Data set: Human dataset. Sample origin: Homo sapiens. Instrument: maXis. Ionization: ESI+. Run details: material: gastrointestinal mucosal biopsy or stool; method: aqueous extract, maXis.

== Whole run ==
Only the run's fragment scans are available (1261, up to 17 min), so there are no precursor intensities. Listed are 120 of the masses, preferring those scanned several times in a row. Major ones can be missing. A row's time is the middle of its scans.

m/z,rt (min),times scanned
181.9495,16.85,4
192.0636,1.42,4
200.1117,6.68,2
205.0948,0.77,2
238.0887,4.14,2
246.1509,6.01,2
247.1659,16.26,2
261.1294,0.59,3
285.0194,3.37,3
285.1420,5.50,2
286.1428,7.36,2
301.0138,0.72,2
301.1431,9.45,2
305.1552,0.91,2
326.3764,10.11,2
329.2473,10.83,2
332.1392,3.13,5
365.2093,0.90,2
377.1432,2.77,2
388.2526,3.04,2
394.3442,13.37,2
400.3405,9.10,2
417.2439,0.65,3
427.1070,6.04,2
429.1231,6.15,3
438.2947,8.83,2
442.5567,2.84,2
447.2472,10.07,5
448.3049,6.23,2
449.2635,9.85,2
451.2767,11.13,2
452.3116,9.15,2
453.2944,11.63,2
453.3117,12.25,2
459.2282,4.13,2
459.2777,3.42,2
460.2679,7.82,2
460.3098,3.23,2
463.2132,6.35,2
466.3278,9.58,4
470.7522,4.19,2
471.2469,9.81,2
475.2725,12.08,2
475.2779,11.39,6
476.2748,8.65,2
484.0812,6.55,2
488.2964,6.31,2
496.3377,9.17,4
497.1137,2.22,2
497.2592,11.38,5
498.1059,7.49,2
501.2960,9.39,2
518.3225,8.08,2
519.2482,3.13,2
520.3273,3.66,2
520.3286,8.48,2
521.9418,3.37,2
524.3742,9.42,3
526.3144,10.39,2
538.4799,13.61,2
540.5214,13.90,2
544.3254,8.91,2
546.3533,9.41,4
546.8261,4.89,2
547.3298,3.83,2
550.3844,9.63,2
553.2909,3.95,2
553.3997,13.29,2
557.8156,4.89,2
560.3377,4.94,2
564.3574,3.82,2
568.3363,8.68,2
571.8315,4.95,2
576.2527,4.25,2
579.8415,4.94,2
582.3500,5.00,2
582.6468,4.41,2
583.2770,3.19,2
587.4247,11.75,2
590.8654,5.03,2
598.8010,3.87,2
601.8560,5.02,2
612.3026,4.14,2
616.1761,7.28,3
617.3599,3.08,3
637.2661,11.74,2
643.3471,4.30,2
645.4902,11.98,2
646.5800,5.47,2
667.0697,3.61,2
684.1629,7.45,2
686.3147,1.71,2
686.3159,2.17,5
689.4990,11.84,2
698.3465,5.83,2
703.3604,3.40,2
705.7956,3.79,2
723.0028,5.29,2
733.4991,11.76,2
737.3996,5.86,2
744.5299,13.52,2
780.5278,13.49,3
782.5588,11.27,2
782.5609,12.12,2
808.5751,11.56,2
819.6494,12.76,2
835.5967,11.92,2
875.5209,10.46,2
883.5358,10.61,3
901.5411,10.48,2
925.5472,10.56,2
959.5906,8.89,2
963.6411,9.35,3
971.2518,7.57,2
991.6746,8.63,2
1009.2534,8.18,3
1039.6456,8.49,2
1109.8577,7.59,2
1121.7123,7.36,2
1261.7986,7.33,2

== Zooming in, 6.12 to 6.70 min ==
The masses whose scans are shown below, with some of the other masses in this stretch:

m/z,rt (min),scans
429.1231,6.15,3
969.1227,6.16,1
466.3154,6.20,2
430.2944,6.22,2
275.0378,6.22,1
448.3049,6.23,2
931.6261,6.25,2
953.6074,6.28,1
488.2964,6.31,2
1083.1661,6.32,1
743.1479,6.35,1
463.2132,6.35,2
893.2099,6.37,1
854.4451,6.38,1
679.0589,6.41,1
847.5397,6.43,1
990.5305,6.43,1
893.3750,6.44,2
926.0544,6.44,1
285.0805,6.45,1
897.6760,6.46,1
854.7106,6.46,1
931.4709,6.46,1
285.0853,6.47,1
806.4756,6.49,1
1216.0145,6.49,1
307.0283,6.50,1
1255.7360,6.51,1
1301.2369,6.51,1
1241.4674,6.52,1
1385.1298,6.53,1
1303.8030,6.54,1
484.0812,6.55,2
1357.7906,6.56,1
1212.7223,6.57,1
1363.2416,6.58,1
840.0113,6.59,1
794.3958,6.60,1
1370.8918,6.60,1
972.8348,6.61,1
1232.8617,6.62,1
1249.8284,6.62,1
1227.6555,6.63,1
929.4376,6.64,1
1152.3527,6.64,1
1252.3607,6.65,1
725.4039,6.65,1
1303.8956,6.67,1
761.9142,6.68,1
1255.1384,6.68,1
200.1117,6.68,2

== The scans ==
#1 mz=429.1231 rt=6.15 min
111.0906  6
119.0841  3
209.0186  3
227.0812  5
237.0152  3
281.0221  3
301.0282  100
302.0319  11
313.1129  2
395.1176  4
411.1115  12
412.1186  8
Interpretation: Mass differences fit H2O to 411.1115. Assigned product ions: 411.1115 C17H17F6N2O3+, 111.0906 C6H11N2+. Likely formula C17H18F6N2O4 ([M+H]+, ion C17H19F6N2O4+). Class: Benzene and substituted derivatives.
Ranked candidates for C17H18F6N2O4 [M+H]+:
- O=C(NCC1(O)C=CNCC1)c1cc(OCC(F)(F)F)ccc1OCC(F)(F)F (in silico): 7%
- O=C(NC1CCCCC1=NO)c1cc(OCC(F)(F)F)ccc1OCC(F)(F)F (in silico): 5%
- O=C(NCC1CCCC=[N+]1[O-])c1cc(OCC(F)(F)F)ccc1OCC(F)(F)F (in silico): 5%
- not listed: 83%

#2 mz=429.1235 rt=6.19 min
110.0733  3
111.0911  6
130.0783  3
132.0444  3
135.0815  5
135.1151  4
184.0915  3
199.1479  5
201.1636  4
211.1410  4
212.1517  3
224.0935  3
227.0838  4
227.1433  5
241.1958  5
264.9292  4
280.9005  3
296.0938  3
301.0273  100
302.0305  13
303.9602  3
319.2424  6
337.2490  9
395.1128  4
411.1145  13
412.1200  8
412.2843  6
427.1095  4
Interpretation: Mass differences fit H2O to 411.1145. Likely formula C17H18F6N2O4 ([M+H]+, ion C17H19F6N2O4+). Class: Benzene and substituted derivatives. This scan alone may not settle the call.
Ranked candidates for C17H18F6N2O4 [M+H]+:
- O=C(NCC1(O)C=CNCC1)c1cc(OCC(F)(F)F)ccc1OCC(F)(F)F (in silico): 5%
- O=C(NC1CCCCC1=NO)c1cc(OCC(F)(F)F)ccc1OCC(F)(F)F (in silico): 3%
- O=C(NCC1CCCC=[N+]1[O-])c1cc(OCC(F)(F)F)ccc1OCC(F)(F)F (in silico): 3%
- not listed: 89%

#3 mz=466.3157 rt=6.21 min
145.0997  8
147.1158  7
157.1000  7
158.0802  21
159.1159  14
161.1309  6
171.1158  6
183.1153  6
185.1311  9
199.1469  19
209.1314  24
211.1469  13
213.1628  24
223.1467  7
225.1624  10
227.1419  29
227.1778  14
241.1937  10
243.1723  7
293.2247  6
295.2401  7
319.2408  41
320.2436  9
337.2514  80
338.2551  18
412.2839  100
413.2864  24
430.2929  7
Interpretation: [M+H]+ of glycocholic acid (C26H43NO6); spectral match. CC(CCC(=O)NCC(=O)O)C1CCC2C3C(O)CC4CC(O)CCC4(C)C3CC(O)C12C. Class: Steroids and steroid derivatives.

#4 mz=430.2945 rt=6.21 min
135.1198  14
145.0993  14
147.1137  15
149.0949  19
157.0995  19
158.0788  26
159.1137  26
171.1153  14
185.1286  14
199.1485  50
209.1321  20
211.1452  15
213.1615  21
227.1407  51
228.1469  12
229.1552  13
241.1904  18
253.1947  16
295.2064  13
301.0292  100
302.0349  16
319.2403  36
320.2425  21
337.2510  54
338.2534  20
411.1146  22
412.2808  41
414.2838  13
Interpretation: Elutes with scan 3, and the two masses fit one molecule, C26H43NO6, as [M+H]+ there and [M+H-2H2O]+ here. That would make the ion C26H40NO4+.

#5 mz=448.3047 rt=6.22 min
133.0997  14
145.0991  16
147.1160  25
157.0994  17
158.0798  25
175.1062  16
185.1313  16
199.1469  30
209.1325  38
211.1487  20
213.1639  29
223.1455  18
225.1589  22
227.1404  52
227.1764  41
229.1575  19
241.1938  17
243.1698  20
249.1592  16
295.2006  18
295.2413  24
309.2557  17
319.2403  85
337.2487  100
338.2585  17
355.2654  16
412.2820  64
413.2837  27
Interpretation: Appears at about the same time as scan 3, and the two masses fit one molecule, C26H43NO6, as [M+H]+ there and [M+H-H2O]+ here. That would make the ion C26H42NO5+.

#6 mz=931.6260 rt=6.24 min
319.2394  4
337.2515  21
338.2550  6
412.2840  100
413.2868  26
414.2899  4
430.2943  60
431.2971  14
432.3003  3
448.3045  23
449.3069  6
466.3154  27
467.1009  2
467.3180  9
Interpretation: Comes out with scan 3, and together they fit one molecule, C26H43NO6, as [M+H]+ there and [2M+H]+ here. So this ion is probably C52H87N2O12+.

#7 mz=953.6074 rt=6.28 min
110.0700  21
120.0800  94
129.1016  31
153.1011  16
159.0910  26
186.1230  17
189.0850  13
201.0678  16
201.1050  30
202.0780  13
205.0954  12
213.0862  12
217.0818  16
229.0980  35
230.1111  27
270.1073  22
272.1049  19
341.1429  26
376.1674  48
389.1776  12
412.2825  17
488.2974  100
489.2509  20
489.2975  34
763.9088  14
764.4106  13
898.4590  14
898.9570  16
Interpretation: Elutes with scan 3, and together they fit one molecule, C26H43NO6, as [M+H]+ there and [2M+Na]+ here. That would make the ion C52H86N2NaO12+.

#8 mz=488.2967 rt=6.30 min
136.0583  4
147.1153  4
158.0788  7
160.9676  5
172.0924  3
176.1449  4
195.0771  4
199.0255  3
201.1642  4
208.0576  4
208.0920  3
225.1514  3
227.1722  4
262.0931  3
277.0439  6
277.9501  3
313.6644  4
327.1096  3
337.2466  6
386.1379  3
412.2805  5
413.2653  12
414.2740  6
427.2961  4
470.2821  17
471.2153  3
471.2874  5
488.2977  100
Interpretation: Mass differences fit H2O to 470.2821, C2H5NO2 to 413.2653. Fragment formulas: 470.2821 C26H41NNaO5+, 337.2466 C22H34NaO+, 195.0771 C12H12NaO+. Best ion formula, uncertain: C26H43NNaO6+. Class: Steroids and steroid derivatives.
Ranked candidates for C26H43NO6 [M+Na]+:
- glycocholic acid, CC(CCC(=O)NCC(=O)O)C1CCC2C3C(O)CC4CC(O)CCC4(C)C3CC(O)C12C: 7%
- CC(CCC(=O)NCC(=O)O)C1CCC2C3CC(O)C4CC(O)CCC4(C)C3CC(O)C12C: 3%
- not listed: 90%

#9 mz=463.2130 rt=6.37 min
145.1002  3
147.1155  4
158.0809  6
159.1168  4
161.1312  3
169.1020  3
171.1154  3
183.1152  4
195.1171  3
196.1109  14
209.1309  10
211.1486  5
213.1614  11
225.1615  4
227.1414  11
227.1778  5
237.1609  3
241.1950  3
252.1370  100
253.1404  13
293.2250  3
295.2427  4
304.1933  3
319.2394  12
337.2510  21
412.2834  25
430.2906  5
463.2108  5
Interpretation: Fragments: 252.1370 C17H18NO+, 227.1778 C17H23+, 227.1414 C16H19O+, 213.1614 C16H21+, 211.1486 C16H19+, 196.1109 C14H14N+. desmethyl loperamide, CNC(=O)C(CCN1CCC(O)(c2ccc(Cl)cc2)CC1)(c1ccccc1)c1ccccc1; C28H31ClN2O2, [M+H]+. No standard was run. Class: Benzene and substituted derivatives.
Ranked candidates for C28H31ClN2O2 [M+H]+:
- desmethyl loperamide, CNC(=O)C(CCN1CCC(O)(c2ccc(Cl)cc2)CC1)(c1ccccc1)c1ccccc1: 94%
- not listed: 6%

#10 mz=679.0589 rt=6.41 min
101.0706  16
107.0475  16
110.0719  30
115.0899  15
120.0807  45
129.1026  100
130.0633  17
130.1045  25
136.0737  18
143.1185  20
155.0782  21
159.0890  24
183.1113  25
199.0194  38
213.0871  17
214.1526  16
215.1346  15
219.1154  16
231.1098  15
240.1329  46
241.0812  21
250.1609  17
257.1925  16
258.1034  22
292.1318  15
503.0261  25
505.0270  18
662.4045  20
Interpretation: Mass differences fit C6H8O6 to 503.0261. Low-mass fragments fit 143.1185 C7H15N2O+, 101.0706 C4H9N2O+.

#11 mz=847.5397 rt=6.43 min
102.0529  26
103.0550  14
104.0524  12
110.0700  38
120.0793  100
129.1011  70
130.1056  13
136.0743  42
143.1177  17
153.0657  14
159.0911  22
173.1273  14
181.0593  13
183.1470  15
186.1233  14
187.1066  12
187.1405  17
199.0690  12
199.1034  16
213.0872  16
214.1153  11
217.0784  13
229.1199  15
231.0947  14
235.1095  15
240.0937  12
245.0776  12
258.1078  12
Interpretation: Low-mass fragments fit 102.0529 C4H8NO2+.

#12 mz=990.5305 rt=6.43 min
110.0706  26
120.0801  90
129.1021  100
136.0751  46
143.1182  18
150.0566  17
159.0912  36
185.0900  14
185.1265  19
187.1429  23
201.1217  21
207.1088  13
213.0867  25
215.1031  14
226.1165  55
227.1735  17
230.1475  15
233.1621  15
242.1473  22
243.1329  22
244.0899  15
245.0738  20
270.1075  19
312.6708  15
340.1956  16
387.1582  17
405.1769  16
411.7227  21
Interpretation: No confident match or formula.

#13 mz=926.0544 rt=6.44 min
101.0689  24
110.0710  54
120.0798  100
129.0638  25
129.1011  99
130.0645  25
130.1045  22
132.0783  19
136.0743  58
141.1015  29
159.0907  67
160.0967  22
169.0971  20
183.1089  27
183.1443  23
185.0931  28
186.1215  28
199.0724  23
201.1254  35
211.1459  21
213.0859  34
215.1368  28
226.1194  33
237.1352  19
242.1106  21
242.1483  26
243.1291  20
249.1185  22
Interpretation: Low-mass fragments fit 101.0689 C4H9N2O+.

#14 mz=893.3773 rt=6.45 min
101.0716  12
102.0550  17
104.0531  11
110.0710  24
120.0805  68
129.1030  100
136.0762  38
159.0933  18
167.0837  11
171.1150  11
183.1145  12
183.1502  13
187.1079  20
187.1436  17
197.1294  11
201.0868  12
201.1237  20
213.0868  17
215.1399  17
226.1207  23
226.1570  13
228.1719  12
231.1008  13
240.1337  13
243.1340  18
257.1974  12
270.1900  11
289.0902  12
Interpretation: Low-mass fragments fit 102.0550 C4H8NO2+, 101.0716 C4H9N2O+.

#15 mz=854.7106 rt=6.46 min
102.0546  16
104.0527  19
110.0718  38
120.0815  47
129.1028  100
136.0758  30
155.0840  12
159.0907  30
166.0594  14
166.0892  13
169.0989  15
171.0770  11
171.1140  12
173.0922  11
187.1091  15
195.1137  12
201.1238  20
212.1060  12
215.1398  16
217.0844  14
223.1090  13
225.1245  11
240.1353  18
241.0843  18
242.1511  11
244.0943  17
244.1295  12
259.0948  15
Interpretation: Low-mass fragments fit 102.0546 C4H8NO2+.

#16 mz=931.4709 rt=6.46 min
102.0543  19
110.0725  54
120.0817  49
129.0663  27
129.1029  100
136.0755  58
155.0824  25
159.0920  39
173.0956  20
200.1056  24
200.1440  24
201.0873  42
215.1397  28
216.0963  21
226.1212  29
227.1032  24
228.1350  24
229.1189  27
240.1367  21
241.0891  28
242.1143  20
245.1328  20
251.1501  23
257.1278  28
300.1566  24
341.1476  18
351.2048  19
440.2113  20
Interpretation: Low-mass fragments fit 102.0543 C4H8NO2+.

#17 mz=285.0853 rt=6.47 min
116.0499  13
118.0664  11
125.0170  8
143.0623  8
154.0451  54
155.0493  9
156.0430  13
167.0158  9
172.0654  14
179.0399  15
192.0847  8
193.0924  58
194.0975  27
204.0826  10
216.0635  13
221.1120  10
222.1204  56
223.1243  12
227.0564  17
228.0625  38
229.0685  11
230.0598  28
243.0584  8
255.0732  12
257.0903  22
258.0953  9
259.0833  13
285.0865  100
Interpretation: Mass differences fit CO to 257.0903, CH2O to 255.0732, C5H7NO3 to 156.0430.

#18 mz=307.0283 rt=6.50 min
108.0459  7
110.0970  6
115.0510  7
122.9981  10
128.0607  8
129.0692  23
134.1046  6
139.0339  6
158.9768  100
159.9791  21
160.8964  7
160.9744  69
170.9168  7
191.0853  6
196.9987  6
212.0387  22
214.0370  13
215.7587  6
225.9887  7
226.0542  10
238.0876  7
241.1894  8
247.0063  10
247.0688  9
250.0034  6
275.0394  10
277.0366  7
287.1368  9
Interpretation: Mass differences fit C2H4O2 to 247.0063. Best ion formula, uncertain: C16H13Cl2O2+.

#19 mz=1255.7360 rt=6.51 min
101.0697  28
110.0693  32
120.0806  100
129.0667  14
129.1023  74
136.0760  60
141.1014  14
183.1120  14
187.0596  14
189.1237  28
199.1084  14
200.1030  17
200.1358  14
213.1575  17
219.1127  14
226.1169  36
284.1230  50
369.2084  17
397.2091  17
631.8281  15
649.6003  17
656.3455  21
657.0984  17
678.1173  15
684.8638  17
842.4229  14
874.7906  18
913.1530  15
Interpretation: Low-mass fragments fit 101.0697 C4H9N2O+.

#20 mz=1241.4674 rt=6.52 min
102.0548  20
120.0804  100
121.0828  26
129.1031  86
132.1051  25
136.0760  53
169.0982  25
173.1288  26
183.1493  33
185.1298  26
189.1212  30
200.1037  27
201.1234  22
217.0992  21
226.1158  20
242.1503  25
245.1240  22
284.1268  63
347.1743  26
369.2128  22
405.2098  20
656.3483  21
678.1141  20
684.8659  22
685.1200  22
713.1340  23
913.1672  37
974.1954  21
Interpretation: Low-mass fragments fit 102.0548 C4H8NO2+.

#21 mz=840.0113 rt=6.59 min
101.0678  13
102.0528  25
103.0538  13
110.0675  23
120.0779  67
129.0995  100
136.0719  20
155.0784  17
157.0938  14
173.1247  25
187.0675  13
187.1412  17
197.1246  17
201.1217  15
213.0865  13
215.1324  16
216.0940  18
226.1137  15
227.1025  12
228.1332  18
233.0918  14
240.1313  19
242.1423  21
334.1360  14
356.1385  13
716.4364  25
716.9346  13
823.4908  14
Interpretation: Low-mass fragments fit 103.0538 C8H7+, 102.0528 C4H8NO2+.

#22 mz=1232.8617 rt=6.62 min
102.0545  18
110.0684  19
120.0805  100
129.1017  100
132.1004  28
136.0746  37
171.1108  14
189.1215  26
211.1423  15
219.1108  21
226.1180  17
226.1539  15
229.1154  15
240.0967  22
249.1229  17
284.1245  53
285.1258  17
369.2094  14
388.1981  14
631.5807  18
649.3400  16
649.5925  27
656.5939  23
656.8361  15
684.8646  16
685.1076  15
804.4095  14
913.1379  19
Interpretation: Low-mass fragments fit 102.0545 C4H8NO2+.

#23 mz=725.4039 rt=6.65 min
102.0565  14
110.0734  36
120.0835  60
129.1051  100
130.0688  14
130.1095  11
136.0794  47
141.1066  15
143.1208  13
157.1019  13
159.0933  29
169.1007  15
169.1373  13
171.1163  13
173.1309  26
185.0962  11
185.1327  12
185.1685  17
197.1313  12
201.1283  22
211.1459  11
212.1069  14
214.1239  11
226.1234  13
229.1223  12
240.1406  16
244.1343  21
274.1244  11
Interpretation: Low-mass fragments fit 171.1163 C13H15+, 169.1007 C13H13+.

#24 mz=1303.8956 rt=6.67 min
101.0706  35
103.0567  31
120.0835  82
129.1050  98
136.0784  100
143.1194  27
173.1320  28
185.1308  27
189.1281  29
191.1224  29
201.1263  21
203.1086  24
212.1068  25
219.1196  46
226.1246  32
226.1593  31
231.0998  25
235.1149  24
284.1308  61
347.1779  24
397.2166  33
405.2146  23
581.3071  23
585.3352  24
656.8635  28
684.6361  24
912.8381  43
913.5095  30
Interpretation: Low-mass fragments fit 173.1320 C13H17+, 101.0706 C4H9N2O+.

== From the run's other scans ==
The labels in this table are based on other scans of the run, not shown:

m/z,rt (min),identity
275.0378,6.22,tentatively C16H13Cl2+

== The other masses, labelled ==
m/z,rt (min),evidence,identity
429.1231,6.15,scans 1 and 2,probably C17H18F6N2O4 [M+H]+
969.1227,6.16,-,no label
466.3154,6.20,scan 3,"putatively glycocholic acid, C26H43NO6 [M+H]+"
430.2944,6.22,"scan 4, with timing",probably [M+H-2H2O]+ of the molecule that gives 466.3154 (putatively glycocholic acid)
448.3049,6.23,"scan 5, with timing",probably [M+H-H2O]+ of the molecule that gives 466.3154 (putatively glycocholic acid)
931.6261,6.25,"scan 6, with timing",probably [2M+H]+ of the molecule that gives 466.3154 (putatively glycocholic acid)
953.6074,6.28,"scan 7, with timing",probably [2M+Na]+ of the molecule that gives 466.3154 (putatively glycocholic acid)
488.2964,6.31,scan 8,tentatively C26H43NNaO6+
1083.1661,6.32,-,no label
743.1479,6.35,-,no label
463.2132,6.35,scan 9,"desmethyl loperamide, C28H31ClN2O2 [M+H]+"
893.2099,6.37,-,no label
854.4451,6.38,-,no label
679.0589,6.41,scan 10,no label
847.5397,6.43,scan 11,no label
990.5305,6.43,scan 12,no label
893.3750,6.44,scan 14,no label
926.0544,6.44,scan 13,no label
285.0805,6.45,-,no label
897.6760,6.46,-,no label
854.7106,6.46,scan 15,no label
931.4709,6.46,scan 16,no label
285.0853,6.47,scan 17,no label
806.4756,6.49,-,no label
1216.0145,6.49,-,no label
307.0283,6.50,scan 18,tentatively C16H13Cl2O2+
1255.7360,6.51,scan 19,no label
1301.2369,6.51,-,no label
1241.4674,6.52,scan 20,no label
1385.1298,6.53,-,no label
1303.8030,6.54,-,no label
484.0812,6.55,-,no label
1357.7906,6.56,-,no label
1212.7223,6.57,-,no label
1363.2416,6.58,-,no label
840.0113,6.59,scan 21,no label
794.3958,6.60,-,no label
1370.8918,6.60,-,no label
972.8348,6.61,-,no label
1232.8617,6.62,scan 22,no label
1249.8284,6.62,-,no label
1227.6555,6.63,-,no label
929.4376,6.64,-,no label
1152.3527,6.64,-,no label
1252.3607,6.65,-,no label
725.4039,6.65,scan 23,no label
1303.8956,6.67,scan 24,no label
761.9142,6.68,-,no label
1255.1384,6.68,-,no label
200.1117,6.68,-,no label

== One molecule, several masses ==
- At 6.20 min, 5 masses probably come from one molecule, putatively glycocholic acid (C26H43NO6): 466.3154 [M+H]+, 448.3049 [M+H-H2O]+, 430.2944 [M+H-2H2O]+, 931.6261 [2M+H]+ and 953.6074 [2M+Na]+.